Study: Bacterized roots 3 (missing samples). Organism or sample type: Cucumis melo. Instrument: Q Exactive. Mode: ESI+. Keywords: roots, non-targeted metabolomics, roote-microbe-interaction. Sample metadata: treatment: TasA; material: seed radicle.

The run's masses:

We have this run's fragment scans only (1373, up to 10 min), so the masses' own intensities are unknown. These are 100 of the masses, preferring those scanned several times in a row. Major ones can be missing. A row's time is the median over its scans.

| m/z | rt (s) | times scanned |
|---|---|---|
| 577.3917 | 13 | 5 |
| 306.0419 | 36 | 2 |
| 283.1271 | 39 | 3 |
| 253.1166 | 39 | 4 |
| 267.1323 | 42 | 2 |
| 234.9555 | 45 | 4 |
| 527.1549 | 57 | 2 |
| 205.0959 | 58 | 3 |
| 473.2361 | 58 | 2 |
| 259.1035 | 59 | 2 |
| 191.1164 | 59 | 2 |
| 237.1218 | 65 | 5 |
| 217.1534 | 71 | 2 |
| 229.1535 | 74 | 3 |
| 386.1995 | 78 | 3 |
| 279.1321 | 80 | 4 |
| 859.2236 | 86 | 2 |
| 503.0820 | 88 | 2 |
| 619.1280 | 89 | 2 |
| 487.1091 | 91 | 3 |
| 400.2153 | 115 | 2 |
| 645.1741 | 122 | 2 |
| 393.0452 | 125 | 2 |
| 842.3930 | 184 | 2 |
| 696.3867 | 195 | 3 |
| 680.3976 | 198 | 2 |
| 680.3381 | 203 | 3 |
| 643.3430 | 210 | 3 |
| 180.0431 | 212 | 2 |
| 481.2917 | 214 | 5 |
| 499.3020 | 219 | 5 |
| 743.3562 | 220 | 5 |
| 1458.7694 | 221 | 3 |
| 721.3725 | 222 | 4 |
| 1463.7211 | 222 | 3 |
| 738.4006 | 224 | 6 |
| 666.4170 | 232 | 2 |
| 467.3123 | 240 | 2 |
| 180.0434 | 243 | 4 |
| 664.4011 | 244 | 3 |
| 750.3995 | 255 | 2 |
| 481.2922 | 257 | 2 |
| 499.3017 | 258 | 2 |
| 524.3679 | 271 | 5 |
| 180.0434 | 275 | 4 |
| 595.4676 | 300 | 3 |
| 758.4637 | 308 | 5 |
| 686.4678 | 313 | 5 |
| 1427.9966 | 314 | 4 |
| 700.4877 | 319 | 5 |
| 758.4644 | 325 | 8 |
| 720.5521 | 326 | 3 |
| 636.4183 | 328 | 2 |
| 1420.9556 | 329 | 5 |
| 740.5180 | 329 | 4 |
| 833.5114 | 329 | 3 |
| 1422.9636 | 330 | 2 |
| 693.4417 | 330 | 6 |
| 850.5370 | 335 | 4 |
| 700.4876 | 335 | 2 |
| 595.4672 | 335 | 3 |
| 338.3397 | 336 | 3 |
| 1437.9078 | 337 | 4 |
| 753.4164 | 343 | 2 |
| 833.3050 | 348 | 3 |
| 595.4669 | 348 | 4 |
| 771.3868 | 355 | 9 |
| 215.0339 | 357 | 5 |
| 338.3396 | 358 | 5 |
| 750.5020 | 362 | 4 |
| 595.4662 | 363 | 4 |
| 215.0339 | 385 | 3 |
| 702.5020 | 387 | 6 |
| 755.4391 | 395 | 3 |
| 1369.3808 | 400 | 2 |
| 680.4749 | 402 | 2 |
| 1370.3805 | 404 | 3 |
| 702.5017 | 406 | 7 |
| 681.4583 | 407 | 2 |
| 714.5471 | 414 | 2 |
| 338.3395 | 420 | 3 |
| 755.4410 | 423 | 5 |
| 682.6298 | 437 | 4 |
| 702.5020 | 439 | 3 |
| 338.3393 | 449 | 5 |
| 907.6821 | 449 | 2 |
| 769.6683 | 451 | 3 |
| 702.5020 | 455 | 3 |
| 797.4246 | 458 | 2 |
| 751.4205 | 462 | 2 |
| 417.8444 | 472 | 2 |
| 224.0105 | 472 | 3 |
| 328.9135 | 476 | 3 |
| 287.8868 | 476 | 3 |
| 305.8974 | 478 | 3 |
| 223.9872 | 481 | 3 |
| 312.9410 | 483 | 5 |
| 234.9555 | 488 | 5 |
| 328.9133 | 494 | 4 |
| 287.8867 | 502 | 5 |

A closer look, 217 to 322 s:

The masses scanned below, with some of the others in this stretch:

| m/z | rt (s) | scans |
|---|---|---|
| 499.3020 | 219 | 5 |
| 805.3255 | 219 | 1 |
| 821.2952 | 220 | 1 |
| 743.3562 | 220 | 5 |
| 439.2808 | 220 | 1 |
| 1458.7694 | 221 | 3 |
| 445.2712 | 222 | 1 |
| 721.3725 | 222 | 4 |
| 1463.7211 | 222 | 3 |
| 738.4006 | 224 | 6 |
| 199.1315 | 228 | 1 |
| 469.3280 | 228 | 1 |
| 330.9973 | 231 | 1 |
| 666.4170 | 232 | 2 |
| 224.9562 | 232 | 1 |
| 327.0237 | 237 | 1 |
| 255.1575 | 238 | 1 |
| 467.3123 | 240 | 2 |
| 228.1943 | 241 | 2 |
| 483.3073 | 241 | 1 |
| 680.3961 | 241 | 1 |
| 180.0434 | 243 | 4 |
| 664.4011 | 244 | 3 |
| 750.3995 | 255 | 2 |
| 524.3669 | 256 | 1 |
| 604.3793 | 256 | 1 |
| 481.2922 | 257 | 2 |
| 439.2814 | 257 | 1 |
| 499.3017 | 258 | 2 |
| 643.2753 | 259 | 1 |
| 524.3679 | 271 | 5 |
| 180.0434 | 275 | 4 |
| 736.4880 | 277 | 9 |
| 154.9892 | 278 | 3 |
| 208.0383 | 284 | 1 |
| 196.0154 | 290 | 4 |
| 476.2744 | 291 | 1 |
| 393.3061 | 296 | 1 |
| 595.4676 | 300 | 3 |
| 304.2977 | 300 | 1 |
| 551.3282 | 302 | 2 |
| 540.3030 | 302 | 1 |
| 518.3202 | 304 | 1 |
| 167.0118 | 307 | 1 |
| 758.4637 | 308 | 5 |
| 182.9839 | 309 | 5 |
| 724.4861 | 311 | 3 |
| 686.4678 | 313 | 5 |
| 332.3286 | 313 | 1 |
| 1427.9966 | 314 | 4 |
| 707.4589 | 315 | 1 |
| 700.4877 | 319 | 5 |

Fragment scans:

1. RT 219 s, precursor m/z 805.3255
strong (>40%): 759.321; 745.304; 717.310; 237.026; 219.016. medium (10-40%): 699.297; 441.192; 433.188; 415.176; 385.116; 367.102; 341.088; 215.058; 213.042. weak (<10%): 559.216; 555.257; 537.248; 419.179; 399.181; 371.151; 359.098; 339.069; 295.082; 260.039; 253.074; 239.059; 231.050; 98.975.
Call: Precursor loses CH2O2 to 759.321, C2H4O2 to 745.304.

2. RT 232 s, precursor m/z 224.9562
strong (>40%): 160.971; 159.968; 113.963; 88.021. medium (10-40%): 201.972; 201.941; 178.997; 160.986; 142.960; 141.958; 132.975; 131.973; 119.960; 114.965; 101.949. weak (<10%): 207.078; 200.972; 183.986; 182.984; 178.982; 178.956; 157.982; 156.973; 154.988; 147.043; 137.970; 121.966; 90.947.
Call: Likely inorganic or metal-containing ion. (p = 0.65)

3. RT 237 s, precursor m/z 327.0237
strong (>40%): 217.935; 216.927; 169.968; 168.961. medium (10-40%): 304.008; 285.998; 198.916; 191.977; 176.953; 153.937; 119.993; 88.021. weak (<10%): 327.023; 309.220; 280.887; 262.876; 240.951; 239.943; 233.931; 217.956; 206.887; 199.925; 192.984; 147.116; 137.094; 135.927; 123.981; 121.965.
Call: Likely inorganic or metal-containing ion. (p = 0.65)

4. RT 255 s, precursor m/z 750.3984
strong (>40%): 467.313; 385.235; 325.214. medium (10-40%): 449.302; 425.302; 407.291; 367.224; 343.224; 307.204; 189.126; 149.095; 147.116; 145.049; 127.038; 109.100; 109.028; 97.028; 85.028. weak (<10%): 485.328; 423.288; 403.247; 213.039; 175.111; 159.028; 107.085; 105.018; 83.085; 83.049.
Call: Ion C39H60NO13+, likely [M+NH4]+ of C39H56O13; structure open. (p = 0.81).
Peak formulas, by exact mass:
- 485.328 C23H49O10+
- 467.313 C30H43O4+
- 449.302 C30H41O3+
- 425.302 C28H41O3+
- 423.288 C28H39O3+
- 407.291 C28H39O2+
- 385.235 C24H33O4+
- 367.224 C24H31O3+
- 343.224 C22H31O3+
- 325.214 C22H29O2+
- 307.204 C22H27O+
- 213.039 C9H9O6+
- 189.126 C13H17O+
- 175.111 C12H15O+
- 159.028 C6H7O5+
- 149.095 C10H13O+
- 147.116 C11H15+
- 145.049 C6H9O4+
- 127.038 C6H7O3+
- 109.100 C8H13+
- 109.028 C6H5O2+
- 107.085 C8H11+
- 105.018 C3H5O4+
- 97.028 C5H5O2+
- 85.028 C4H5O2+
- 83.085 C6H11+
- 83.049 C5H7O+
Structure candidates for C39H56O13 [M+NH4]+, most likely first:
- CC(C)=CC1CC(C)(O)C2C(CC3(C)C4CC=C5C(CC(OC6OC(COC(=O)CC(=O)O)C(O)C(O)C6O)C(=O)C5(C)C)C4(C)C(=O)CC23C)O1 (in silico), p=0.17
- none of these, p=0.83

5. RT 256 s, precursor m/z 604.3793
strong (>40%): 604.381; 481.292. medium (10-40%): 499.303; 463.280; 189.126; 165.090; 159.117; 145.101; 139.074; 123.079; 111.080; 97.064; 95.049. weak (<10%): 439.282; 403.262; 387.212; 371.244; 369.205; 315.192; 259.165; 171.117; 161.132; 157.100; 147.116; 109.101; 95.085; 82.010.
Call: Ion formula C34H54NO8+; adduct and structure open. (p = 0.98).
Peak formulas, by exact mass:
- 604.381 C34H54NO8+ (precursor)
- 499.303 C30H43O6+
- 439.282 C28H39O4+
- 315.192 C20H27O3+
- 189.126 C13H17O+
- 165.090 C10H13O2+
- 161.132 C12H17+
- 159.117 C12H15+
- 157.100 C12H13+
- 147.116 C11H15+
- 145.101 C11H13+
- 139.074 C8H11O2+
- 123.079 C8H11O+
- 111.080 C7H11O+
- 109.101 C8H13+
- 97.064 C6H9O+
- 95.085 C7H11+
- 95.049 C6H7O+

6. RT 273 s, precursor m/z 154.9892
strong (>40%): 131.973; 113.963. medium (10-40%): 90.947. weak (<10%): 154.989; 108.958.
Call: Likely inorganic or metal-containing ion. (p = 0.80)

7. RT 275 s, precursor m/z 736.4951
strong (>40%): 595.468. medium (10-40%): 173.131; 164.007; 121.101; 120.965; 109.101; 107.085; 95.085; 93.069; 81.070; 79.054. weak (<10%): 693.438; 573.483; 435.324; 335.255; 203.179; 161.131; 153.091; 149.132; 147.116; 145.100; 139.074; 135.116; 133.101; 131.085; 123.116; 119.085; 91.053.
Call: By mass alone: 173.131 C13H17+, 147.116 C11H15+, 135.116 C10H15+, 131.085 C10H11+, 121.101 C9H13+, 119.085 C9H11+, 109.101 C8H13+, 107.085 C8H11+, 95.085 C7H11+, 93.069 C7H9+, 91.053 C7H7+, 81.070 C6H9+, 79.054 C6H7+.

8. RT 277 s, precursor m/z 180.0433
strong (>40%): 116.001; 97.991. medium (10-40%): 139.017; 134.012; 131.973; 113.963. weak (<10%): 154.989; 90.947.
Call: Probably not a sample metabolite as such: calcium adduct ion, CaC6H10N3O+. (p = 0.79)

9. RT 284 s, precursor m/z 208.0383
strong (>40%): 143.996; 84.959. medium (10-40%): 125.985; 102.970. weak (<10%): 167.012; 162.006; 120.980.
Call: Probably not a sample metabolite as such: calcium adduct ion, CaC7H10N3O2+. (p = 0.80)

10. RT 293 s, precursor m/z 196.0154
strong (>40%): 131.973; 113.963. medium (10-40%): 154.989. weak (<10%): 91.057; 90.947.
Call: Likely inorganic or metal-containing ion. (p = 0.80)

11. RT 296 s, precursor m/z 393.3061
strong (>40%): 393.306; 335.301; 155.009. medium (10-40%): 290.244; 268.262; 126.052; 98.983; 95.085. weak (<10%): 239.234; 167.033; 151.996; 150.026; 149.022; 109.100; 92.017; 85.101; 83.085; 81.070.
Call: [M+Na]+ of C21H42N2O3; probably Myristamidopropyl betaine, CCCCCCCCCCCCCC(=O)NCCC[N+](C)(C)CC(=O)[O-] or a near isomer. (p = 0.73).
Peak formulas, by exact mass:
- 393.306 C21H42N2NaO3+ (precursor)
- 335.301 C19H40N2NaO+ loss of C2H2O2
- 290.244 C17H33NNaO+
- 268.262 C17H34NO+
- 239.234 C16H31O+
- 126.052 C4H9NNaO2+
- 109.100 C8H13+
- 95.085 C7H11+
- 85.101 C6H13+
- 83.085 C6H11+
- 81.070 C6H9+

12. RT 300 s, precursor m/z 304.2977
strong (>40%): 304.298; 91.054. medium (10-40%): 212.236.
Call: [M]+ of C21H38N: Benzododecinium, CCCCCCCCCCCC[N+](C)(C)Cc1ccccc1, or an isomer much like it. (p = 0.97). Likely class: Benzene and substituted derivatives.
Peak formulas, by exact mass:
- 304.298 C21H38N+ (precursor)
- 212.236 C14H30N+ loss of C7H8
- 91.054 C7H7+

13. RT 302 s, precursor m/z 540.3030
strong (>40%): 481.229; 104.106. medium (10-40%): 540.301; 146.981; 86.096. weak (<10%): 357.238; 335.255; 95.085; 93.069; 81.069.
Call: Ion C26H48NNaO7P+, likely [M+Na]+ of C26H48NO7P; structure open. (p = 0.98). Likely class: Glycerophospholipids.
Peak formulas, by exact mass:
- 540.301 C26H48NNaO7P+ (precursor)
- 481.229 C23H39NaO7P+ loss of C3H9N
- 335.255 C21H35O3+
- 146.981 C2H5NaO4P+
- 104.106 C5H14NO+
- 86.096 C5H12N+

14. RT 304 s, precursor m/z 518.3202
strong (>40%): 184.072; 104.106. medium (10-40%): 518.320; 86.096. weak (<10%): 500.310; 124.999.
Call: Appears at about the same time as scan 13, and the two masses fit one molecule, C26H48NO7P, as [M+Na]+ there and [M+H]+ here. LPC 18:3, C26H48NO7P, [M+H]+; lysophosphatidylcholine by its class-specific fragments.
Peak formulas, by exact mass:
- 518.320 C26H49NO7P+ (precursor)
- 500.310 C26H47NO6P+ loss of H2O
- 184.072 C5H15NO4P+
- 124.999 C2H6O4P+
- 104.106 C5H14NO+
- 86.096 C5H12N+

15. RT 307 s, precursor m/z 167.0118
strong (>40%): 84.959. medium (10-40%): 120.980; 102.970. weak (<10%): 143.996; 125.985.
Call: Likely inorganic or metal-containing ion. (p = 0.80)

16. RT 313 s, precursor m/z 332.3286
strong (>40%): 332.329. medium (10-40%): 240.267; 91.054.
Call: [M]+ of C23H42N: Benzyl-dimethyl-tetradecylammonium, CCCCCCCCCCCCCC[N+](C)(C)Cc1ccccc1, or an isomer much like it. (p = 0.97). Likely class: Benzene and substituted derivatives.
Peak formulas, by exact mass:
- 332.329 C23H42N+ (precursor)
- 240.267 C16H34N+ loss of C7H8
- 91.054 C7H7+

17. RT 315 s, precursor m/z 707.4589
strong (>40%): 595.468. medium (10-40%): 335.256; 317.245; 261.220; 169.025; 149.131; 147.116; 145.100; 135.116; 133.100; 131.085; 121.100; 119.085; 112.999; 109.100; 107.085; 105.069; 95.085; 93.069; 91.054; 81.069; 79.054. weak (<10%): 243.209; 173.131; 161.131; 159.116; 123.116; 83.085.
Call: Ion C38H69NaO8P+, likely [M+Na]+ of C38H69O8P; structure open. Another ion of the same compound would help confirm this. (p = 0.72).
Peak formulas, by exact mass:
- 335.256 C21H35O3+
- 317.245 C21H33O2+
- 261.220 C18H29O+
- 243.209 C18H27+
- 173.131 C13H17+
- 161.131 C12H17+
- 159.116 C12H15+
- 149.131 C11H17+
- 147.116 C11H15+
- 145.100 C11H13+
- 135.116 C10H15+
- 133.100 C10H13+
- 131.085 C10H11+
- 123.116 C9H15+
- 121.100 C9H13+
- 119.085 C9H11+
- 109.100 C8H13+
- 107.085 C8H11+
- 105.069 C8H9+
- 95.085 C7H11+
- 93.069 C7H9+
- 91.054 C7H7+
- 83.085 C6H11+
- 81.069 C6H9+
- 79.054 C6H7+

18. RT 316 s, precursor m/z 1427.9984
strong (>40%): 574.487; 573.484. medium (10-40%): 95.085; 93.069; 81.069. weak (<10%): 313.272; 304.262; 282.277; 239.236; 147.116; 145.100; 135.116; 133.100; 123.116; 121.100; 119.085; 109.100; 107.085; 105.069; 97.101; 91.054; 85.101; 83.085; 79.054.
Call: Ion formula C78H145N2O16P2+; adduct and structure open. Another ion of the same compound would help confirm this. Some main peaks are unassigned, so the spectrum may be mixed.

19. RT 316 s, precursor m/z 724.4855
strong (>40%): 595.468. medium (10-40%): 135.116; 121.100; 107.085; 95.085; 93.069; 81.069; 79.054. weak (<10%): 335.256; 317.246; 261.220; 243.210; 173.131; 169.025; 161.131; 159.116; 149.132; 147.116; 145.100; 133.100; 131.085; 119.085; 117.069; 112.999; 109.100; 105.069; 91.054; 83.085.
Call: Best ion formula, uncertain: C40H71NO8P+. (p = 0.86).
Peak formulas, by exact mass:
- 335.256 C21H35O3+
- 317.246 C21H33O2+
- 261.220 C18H29O+
- 169.025 C4H10O5P+
- 161.131 C12H17+
- 159.116 C12H15+
- 149.132 C11H17+
- 147.116 C11H15+
- 145.100 C11H13+
- 135.116 C10H15+
- 133.100 C10H13+
- 131.085 C10H11+
- 121.100 C9H13+
- 119.085 C9H11+
- 117.069 C9H9+
- 112.999 CH6O4P+
- 109.100 C8H13+
- 107.085 C8H11+
- 105.069 C8H9+
- 95.085 C7H11+
- 93.069 C7H9+
- 91.054 C7H7+
- 81.069 C6H9+
- 79.054 C6H7+

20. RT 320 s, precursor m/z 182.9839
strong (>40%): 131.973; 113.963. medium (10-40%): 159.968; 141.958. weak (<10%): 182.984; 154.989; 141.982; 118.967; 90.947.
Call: Likely inorganic or metal-containing ion. (p = 0.80)

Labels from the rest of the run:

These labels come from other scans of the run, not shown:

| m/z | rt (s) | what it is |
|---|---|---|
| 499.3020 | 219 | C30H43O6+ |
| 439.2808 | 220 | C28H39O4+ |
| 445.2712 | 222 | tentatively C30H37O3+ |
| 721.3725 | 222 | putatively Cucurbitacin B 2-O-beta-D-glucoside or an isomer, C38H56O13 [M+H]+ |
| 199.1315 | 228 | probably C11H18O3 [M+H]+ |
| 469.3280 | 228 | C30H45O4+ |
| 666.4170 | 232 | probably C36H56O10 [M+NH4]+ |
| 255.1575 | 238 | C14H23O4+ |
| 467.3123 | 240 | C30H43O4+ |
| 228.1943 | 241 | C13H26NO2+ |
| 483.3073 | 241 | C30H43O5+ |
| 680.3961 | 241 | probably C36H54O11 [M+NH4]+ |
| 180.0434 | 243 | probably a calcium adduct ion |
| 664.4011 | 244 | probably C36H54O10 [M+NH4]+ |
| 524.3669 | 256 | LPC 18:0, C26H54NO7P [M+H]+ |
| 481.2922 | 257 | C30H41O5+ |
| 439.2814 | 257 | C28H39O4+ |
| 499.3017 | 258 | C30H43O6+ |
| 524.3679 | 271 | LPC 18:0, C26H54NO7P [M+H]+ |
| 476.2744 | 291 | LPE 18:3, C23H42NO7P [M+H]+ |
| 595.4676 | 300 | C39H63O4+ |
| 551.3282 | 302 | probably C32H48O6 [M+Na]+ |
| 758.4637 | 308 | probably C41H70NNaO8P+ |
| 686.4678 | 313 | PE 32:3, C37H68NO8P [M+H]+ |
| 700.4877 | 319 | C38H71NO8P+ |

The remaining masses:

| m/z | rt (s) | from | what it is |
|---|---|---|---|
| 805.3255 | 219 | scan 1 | unknown |
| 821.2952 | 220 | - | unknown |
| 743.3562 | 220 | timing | probably [M+Na]+ of the molecule that gives 721.3725 (putatively Cucurbitacin B 2-O-beta-D-glucoside or an isomer) |
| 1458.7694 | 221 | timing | probably [2M+NH4]+ of the molecule that gives 721.3725 (putatively Cucurbitacin B 2-O-beta-D-glucoside or an isomer) |
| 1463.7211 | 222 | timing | probably [2M+Na]+ of the molecule that gives 721.3725 (putatively Cucurbitacin B 2-O-beta-D-glucoside or an isomer) |
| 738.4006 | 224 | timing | probably [M+NH4]+ of the molecule that gives 721.3725 (putatively Cucurbitacin B 2-O-beta-D-glucoside or an isomer) |
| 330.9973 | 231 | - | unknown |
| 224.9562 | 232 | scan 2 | probably an inorganic or metal-containing ion |
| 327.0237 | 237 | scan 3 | probably an inorganic or metal-containing ion |
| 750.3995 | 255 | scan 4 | probably C39H56O13 [M+NH4]+ |
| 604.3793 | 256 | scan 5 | C34H54NO8+ |
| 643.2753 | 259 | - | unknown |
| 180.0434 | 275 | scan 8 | probably a calcium adduct ion |
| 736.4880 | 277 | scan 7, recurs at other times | unknown (perhaps background, or a peak's tail) |
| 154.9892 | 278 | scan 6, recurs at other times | probably an inorganic or metal-containing ion (perhaps background, or a peak's tail) |
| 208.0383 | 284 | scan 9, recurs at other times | probably a calcium adduct ion (perhaps background, or a peak's tail) |
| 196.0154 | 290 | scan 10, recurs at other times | probably an inorganic or metal-containing ion (perhaps background, or a peak's tail) |
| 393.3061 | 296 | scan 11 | likely Myristamidopropyl betaine or an isomer, C21H42N2O3 [M+Na]+, usually a lab contaminant |
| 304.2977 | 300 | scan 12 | Benzododecinium or an isomer, C21H38N [M]+, usually a lab contaminant |
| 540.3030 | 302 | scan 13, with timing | probably [M+Na]+ of the molecule that gives 518.3202 (LPC 18:3) |
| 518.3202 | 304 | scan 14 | LPC 18:3, C26H48NO7P [M+H]+ |
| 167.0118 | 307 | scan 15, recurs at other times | probably an inorganic or metal-containing ion (perhaps background, or a peak's tail) |
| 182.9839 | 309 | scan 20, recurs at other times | probably an inorganic or metal-containing ion (perhaps background, or a peak's tail) |
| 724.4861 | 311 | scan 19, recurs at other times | tentatively C40H71NO8P+ (perhaps background, or a peak's tail) |
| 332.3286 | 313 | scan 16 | Benzyl-dimethyl-tetradecylammonium or an isomer, C23H42N [M]+, usually a lab contaminant |
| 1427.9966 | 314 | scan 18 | probably C78H145N2O16P2+ (the spectrum may be mixed) |
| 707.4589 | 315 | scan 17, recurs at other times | probably C38H69O8P [M+Na]+ (perhaps background, or a peak's tail) |

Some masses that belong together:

- At 222 s, 5 masses probably come from one molecule, putatively Cucurbitacin B 2-O-beta-D-glucoside or an isomer (C38H56O13): 721.3725 [M+H]+, 743.3562 [M+Na]+, 738.4006 [M+NH4]+, 1463.7211 [2M+Na]+ and 1458.7694 [2M+NH4]+.
- At 304 s, 2 masses probably come from one molecule, LPC 18:3 (C26H48NO7P): 518.3202 [M+H]+ and 540.3030 [M+Na]+.